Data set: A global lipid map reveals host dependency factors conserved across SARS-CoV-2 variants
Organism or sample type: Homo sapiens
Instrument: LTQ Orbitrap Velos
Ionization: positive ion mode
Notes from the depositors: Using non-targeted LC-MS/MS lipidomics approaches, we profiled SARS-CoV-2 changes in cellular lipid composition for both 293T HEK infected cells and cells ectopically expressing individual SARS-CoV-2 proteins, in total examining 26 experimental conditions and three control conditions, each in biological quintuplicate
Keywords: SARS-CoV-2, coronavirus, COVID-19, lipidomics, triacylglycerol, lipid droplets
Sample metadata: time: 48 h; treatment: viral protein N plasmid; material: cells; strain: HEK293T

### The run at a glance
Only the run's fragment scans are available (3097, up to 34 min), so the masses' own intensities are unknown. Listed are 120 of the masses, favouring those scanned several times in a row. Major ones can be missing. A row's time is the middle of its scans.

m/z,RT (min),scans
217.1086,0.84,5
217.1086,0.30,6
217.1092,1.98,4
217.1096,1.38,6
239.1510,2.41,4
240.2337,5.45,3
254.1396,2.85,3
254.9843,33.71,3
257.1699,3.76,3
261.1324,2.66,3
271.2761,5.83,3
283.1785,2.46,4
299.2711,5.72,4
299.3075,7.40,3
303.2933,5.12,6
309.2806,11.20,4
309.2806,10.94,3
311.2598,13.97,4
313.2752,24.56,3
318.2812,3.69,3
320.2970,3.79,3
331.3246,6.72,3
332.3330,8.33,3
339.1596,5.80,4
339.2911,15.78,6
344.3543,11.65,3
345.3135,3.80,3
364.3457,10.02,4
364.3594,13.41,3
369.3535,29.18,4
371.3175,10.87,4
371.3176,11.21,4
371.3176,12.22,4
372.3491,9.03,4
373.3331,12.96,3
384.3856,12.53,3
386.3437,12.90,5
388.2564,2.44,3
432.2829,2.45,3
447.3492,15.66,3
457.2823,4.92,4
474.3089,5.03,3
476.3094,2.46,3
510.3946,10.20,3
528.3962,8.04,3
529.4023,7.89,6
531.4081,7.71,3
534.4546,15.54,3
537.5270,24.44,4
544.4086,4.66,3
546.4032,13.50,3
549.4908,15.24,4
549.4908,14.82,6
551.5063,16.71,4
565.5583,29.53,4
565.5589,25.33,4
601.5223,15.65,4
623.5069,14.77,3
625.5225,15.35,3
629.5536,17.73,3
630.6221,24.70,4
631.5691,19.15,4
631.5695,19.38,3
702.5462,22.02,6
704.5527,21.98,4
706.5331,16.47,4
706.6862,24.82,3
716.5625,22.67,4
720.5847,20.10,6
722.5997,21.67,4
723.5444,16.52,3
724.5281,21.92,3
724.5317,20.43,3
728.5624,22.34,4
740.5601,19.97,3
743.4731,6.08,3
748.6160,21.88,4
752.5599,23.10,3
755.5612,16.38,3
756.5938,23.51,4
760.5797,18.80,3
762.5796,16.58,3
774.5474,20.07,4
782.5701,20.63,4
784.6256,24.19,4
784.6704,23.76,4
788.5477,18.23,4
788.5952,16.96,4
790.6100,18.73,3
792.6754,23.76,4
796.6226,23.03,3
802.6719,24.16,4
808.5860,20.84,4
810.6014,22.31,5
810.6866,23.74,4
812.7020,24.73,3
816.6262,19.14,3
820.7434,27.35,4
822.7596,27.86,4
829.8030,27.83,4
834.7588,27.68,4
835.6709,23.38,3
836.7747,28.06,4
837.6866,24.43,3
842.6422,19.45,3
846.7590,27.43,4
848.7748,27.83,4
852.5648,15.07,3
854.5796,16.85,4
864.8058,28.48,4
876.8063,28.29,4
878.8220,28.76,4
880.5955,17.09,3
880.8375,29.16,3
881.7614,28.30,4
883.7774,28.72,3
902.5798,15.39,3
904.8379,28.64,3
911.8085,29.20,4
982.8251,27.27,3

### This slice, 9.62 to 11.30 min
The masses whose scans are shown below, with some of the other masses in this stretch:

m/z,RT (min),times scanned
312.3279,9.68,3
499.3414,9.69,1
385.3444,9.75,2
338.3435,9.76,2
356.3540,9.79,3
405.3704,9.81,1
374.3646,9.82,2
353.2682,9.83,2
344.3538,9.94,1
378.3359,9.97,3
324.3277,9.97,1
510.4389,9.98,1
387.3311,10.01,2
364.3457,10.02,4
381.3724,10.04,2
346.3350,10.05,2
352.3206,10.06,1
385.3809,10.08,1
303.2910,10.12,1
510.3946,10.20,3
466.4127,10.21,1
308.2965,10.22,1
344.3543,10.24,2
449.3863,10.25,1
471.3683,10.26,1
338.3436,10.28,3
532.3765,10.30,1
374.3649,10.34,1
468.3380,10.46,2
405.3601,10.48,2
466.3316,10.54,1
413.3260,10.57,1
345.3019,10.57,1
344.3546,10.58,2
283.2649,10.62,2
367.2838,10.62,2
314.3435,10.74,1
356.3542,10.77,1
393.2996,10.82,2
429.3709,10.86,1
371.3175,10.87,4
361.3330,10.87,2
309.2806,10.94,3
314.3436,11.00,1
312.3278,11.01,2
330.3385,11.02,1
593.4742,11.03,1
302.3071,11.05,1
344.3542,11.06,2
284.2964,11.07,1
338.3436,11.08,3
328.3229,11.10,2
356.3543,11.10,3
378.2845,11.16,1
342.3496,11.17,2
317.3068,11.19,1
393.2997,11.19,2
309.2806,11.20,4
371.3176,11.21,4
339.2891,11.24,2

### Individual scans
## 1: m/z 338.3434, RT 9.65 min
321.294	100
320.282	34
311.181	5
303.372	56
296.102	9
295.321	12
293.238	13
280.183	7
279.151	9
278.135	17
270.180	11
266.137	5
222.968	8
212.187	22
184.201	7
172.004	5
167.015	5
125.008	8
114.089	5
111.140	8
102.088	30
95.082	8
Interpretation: Tentative composition C22H44NO+. A better scan would help confirm this. Much of the strong signal is not assigned to this ion.

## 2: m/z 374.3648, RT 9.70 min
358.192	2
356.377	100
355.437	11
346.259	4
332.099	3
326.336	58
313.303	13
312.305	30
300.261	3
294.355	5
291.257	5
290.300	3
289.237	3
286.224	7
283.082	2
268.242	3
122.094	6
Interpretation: Tentative composition C22H48NO3+. This ion alone may not settle the call. Much of the strong signal is not assigned to this ion.

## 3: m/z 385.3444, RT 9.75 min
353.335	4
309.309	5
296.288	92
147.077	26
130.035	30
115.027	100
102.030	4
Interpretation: [M+H]+ of C22H44N2O3; probably Ornithine-C17:0, CCCCCCCCCCCCCCCCC(=O)NC(CCCN)C(=O)O or a near isomer. A better scan would help confirm this.
Structure candidates for C22H44N2O3 [M+H]+, most likely first: Ornithine-C17:0, CCCCCCCCCCCCCCCCC(=O)NC(CCCN)C(=O)O: 7%; Lys-C16:0, CCCCCCCCCCCCCCCC(=O)NC(CCCCN)C(=O)O: 4%; other: 89%
Annotated peaks: 147.077: C5H11N2O3+

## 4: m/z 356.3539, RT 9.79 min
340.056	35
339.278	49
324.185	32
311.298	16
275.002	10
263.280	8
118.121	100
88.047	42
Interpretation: Tentative composition C22H46NO2+. Much of the strong signal is not assigned to this ion.

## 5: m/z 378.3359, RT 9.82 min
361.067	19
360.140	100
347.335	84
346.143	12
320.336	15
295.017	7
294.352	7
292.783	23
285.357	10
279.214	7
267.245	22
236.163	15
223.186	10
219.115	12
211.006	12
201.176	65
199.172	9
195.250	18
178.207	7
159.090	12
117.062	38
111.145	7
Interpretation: Tentative composition C22H45NNaO2+. This ion alone may not settle the call. Much of the strong signal is not assigned to this ion.

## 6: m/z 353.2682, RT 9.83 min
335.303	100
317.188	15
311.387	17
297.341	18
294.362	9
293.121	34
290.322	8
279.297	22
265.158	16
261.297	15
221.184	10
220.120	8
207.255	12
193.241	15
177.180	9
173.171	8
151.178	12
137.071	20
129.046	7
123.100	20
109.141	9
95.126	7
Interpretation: Low-mass fragments fit 137.071 C7H9N2O+. No confident formula. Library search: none.

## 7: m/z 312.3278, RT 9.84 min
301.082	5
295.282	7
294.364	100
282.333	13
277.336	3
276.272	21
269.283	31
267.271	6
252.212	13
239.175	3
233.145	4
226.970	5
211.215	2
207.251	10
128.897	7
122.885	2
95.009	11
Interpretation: Tentative composition C20H42NO+. A better scan would help confirm this. Much of the strong signal is not assigned to this ion.

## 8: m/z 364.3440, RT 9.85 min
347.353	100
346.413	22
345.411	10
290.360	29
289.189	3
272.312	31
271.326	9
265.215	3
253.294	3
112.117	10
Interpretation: Tentative composition C20H46NO4+. This ion alone may not settle the call. Much of the strong signal is not assigned to this ion.

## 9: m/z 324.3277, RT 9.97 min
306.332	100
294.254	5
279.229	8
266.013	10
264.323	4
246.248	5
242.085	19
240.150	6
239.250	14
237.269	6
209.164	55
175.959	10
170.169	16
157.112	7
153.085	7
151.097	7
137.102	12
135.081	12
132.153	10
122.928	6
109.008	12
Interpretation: Tentative composition C21H42NO+. A better scan would help confirm this. Much of the strong signal is not assigned to this ion.

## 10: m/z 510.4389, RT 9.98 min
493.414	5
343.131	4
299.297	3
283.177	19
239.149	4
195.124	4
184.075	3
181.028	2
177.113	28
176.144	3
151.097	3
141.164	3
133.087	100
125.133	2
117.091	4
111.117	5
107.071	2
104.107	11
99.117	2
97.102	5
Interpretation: Tentatively CCCCCCCCCCCCCCCOCCOCCOCCOCCOCCOCCO or a related isomer (C27H56O7, [M+NH4]+). Class: Organooxygen compounds.
Structure candidates for C27H56O7 [M+NH4]+, most likely first: CCCCCCCCCCCCCCCOCCOCCOCCOCCOCCOCCO: 27%; other: 73%
Annotated peaks: 97.102: C7H13+; 111.117: C8H15+; 117.091: C6H13O2+; 283.177: C12H27O7+; 493.414: C27H57O7+ (loss of NH3)

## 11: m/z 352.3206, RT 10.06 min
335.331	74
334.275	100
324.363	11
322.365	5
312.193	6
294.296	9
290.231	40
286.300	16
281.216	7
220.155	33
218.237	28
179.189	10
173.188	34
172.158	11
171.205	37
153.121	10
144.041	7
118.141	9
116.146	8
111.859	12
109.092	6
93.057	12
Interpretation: Tentative composition C20H43NNaO2+. This ion alone may not settle the call. Much of the strong signal is not assigned to this ion.

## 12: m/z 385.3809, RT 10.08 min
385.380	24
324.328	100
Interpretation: Ion C23H49N2O2+, likely [M+H]+ of C23H48N2O2; structure open. A better scan would help confirm this.
Structure candidates for C23H48N2O2 [M+H]+, most likely first: N,N-dimethyl-3-(octadecanoylamino)propan-1-amine oxide, CCCCCCCCCCCCCCCCCC(=O)NCCC[N+](C)(C)[O-]: 29%; N-[2-(2-hydroxyethylamino)ethyl]nonadecanamide, CCCCCCCCCCCCCCCCCCC(=O)NCCNCCO: 5%; other: 66%
Annotated peaks: 324.328: C21H42NO+ (loss of C2H7NO); 385.380: C23H49N2O2+ (precursor)

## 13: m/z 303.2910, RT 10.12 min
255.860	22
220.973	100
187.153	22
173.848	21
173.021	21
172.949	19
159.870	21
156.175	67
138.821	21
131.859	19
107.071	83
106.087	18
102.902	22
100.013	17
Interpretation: Composition C18H39O3+; not identified further. A better scan would help confirm this.

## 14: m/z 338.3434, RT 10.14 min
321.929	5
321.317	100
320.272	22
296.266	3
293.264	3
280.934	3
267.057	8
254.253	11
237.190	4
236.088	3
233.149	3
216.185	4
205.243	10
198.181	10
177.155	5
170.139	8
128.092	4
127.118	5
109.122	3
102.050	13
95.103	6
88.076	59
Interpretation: Composition C22H44NO+; not identified further.
Annotated peaks: 88.076: C4H10NO+; 321.317: C22H41O+ (loss of NH3)

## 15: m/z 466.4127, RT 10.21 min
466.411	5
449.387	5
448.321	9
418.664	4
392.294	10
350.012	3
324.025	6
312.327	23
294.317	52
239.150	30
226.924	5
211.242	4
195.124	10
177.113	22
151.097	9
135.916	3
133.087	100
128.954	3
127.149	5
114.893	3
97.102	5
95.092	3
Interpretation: Ion C25H56NO6+, likely [M+NH4]+ of C25H52O6; structure open.
Structure candidates for C25H52O6 [M+NH4]+, most likely first: CCCCCCCCCCCCCCCOCCOCCOCCOCCOCCO: 44%; other: 56%
Annotated peaks: 97.102: C7H13+; 127.149: C9H19+; 151.097: C6H15O4+; 195.124: C8H19O5+; 239.150: C10H23O6+; 449.387: C25H53O6+ (loss of NH3); 466.411: C25H56NO6+ (precursor)

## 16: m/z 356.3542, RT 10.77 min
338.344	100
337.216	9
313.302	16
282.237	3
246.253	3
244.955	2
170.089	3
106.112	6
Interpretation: Composition C22H46NO2+; not identified further.
Annotated peaks: 338.344: C22H44NO+ (loss of H2O)

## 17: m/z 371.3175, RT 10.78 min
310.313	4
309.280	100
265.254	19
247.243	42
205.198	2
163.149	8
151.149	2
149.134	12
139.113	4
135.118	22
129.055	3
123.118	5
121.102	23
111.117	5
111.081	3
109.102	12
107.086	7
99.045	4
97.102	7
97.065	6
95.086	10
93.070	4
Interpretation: Ion C22H43O4+, likely [M+H]+ of C22H42O4; structure open.
Structure candidates for C22H42O4 [M+H]+, most likely first: 2-(2-hydroxyethoxy)ethyl (Z)-octadec-9-enoate, CCCCCCCCC=CCCCCCCCC(=O)OCCOCCO: 48%; other: 52%
Annotated peaks: 95.086: C7H11+; 97.065: C6H9O+; 97.102: C7H13+; 99.045: C5H7O2+; 107.086: C8H11+; 109.102: C8H13+; 111.117: C8H15+; 121.102: C9H13+; 123.118: C9H15+; 135.118: C10H15+; 149.134: C11H17+; 163.149: C12H19+; 265.254: C18H33O+; 309.280: C20H37O2+ (loss of C2H6O2)

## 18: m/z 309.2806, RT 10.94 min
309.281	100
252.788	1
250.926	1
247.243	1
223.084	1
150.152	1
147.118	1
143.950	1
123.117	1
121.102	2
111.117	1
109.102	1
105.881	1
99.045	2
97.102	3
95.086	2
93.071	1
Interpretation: Composition C20H37O2+; not identified further.
Annotated peaks: 93.071: C7H9+; 95.086: C7H11+; 97.102: C7H13+; 99.045: C5H7O2+; 109.102: C8H13+; 111.117: C8H15+; 121.102: C9H13+; 123.117: C9H15+; 147.118: C11H15+; 247.243: C18H31+ (loss of C2H6O2); 309.281: C20H37O2+ (precursor)

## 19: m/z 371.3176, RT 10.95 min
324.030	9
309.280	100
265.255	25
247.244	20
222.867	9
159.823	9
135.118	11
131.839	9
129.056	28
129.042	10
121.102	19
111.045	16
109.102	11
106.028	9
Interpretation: Composition C22H43O4+; not identified further.
Annotated peaks: 109.102: C8H13+; 111.045: C6H7O2+; 121.102: C9H13+; 129.056: C6H9O3+; 135.118: C10H15+; 265.255: C18H33O+; 309.280: C20H37O2+ (loss of C2H6O2)

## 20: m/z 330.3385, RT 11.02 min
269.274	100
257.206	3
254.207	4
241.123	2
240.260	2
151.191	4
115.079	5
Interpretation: Composition C20H44NO2+; not identified further.

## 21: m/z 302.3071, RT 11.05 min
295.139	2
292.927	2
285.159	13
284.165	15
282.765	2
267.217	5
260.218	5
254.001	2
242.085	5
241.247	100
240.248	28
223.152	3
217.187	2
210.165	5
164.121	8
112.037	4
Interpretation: Tentative composition C18H40NO2+. Much of the strong signal is not assigned to this ion.

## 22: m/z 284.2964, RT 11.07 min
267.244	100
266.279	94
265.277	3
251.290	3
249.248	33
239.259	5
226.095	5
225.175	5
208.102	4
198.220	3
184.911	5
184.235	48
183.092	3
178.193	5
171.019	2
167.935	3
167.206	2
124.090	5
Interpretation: Tentative composition C18H38NO+. Much of the strong signal is not assigned to this ion.

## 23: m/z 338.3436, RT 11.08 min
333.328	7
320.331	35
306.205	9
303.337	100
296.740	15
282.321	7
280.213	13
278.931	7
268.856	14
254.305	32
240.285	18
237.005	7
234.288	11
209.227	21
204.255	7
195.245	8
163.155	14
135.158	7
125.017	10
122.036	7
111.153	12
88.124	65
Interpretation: Tentative composition C22H44NO+. A better scan would help confirm this. Much of the strong signal is not assigned to this ion.

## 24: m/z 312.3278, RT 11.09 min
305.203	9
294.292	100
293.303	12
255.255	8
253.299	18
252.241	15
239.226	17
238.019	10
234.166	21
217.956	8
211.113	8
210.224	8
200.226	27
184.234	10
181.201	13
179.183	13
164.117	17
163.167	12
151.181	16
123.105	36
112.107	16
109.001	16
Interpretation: Tentative composition C20H42NO+. Much of the strong signal is not assigned to this ion.

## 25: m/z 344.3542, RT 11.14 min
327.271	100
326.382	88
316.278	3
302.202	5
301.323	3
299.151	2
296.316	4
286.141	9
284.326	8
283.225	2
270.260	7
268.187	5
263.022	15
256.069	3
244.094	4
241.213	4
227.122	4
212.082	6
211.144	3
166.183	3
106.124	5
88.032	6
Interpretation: Tentative composition C21H46NO2+. Much of the strong signal is not assigned to this ion.

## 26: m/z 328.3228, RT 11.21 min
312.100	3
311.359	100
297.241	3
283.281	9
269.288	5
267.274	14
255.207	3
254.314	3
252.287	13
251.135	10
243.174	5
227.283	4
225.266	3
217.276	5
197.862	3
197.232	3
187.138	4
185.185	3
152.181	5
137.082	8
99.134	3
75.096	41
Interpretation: Tentative composition C20H42NO2+. Much of the strong signal is not assigned to this ion.

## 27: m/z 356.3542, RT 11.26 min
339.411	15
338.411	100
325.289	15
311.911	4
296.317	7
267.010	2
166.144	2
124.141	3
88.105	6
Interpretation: Composition C22H46NO2+; not identified further. Much of the strong signal is not assigned to this ion.

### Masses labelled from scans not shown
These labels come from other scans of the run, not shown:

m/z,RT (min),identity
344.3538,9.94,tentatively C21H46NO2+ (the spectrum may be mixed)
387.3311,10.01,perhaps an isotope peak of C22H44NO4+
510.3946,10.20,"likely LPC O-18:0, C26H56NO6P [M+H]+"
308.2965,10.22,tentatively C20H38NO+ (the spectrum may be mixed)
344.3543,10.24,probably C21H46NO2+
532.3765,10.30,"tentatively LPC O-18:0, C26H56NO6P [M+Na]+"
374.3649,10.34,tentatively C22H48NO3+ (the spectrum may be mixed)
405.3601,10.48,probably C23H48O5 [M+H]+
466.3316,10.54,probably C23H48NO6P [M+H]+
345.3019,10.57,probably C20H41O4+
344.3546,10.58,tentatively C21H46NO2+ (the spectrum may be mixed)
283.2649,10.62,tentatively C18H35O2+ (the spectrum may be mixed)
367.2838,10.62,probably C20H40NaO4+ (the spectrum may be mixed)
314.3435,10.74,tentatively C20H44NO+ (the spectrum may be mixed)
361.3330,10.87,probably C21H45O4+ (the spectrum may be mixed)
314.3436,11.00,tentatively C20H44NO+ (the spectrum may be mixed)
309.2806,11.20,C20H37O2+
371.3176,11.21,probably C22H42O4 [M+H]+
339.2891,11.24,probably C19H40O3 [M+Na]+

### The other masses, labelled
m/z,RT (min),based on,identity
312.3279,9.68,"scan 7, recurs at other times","tentatively C20H42NO+ (the spectrum may be mixed) (perhaps background, or a peak's tail)"
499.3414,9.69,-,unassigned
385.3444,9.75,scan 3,"likely Ornithine-C17:0 or an isomer, C22H44N2O3 [M+H]+"
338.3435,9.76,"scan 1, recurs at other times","tentatively C22H44NO+ (the spectrum may be mixed) (perhaps background, or a peak's tail)"
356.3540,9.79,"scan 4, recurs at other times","tentatively C22H46NO2+ (the spectrum may be mixed) (perhaps background, or a peak's tail)"
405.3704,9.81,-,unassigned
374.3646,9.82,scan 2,tentatively C22H48NO3+ (the spectrum may be mixed)
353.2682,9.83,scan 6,unassigned
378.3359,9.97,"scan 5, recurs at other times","tentatively C22H45NNaO2+ (the spectrum may be mixed) (perhaps background, or a peak's tail)"
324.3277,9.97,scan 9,tentatively C21H42NO+ (the spectrum may be mixed)
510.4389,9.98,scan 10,"tentatively CCCCCCCCCCCCCCCOCCOCCOCCOCCOCCOCCO or an isomer, C27H56O7 [M+NH4]+, usually a lab contaminant"
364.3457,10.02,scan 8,tentatively C20H46NO4+ (the spectrum may be mixed)
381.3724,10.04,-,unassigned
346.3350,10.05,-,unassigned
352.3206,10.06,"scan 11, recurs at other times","tentatively C20H43NNaO2+ (the spectrum may be mixed) (perhaps background, or a peak's tail)"
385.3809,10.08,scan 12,probably C23H48N2O2 [M+H]+
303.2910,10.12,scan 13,probably C18H39O3+
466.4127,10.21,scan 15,probably C25H52O6 [M+NH4]+
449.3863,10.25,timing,probably [M+H]+ of the molecule that gives 466.4127 (C25H52O6)
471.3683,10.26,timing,probably [M+Na]+ of the molecule that gives 466.4127 (C25H52O6)
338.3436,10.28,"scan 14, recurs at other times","C22H44NO+ (perhaps background, or a peak's tail)"
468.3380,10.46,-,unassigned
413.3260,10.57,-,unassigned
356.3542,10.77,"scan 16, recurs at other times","C22H46NO2+ (perhaps background, or a peak's tail)"
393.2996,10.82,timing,probably [M+Na]+ of the molecule that gives 371.3175 (C22H42O4)
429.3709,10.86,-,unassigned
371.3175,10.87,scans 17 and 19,probably C22H42O4 [M+H]+
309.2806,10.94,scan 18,C20H37O2+
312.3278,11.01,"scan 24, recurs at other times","tentatively C20H42NO+ (the spectrum may be mixed) (perhaps background, or a peak's tail)"
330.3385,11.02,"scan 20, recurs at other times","C20H44NO2+ (perhaps background, or a peak's tail)"
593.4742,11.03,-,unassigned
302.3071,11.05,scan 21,tentatively C18H40NO2+ (the spectrum may be mixed)
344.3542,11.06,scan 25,tentatively C21H46NO2+ (the spectrum may be mixed)
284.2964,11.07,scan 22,tentatively C18H38NO+ (the spectrum may be mixed)
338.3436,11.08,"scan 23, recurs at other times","tentatively C22H44NO+ (the spectrum may be mixed) (perhaps background, or a peak's tail)"
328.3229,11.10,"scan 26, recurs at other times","tentatively C20H42NO2+ (the spectrum may be mixed) (perhaps background, or a peak's tail)"
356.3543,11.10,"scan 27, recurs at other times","probably C22H46NO2+ (the spectrum may be mixed) (perhaps background, or a peak's tail)"
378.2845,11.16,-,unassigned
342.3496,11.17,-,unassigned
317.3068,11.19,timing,probably [M+H]+ of the molecule that gives 339.2891 (C19H40O3)
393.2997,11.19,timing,probably [M+Na]+ of the molecule that gives 371.3176 (C22H42O4)

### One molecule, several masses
- At 10.21 min, 3 masses probably come from one molecule, C25H52O6: 466.4127 [M+NH4]+, 449.3863 [M+H]+ and 471.3683 [M+Na]+.
- At 10.87 min, 2 masses probably come from one molecule, C22H42O4: 371.3175 [M+H]+ and 393.2996 [M+Na]+.
- At 11.21 min, 2 masses probably come from one molecule, C22H42O4: 371.3176 [M+H]+ and 393.2997 [M+Na]+.
- At 11.24 min, 2 masses probably come from one molecule, C19H40O3: 339.2891 [M+Na]+ and 317.3068 [M+H]+.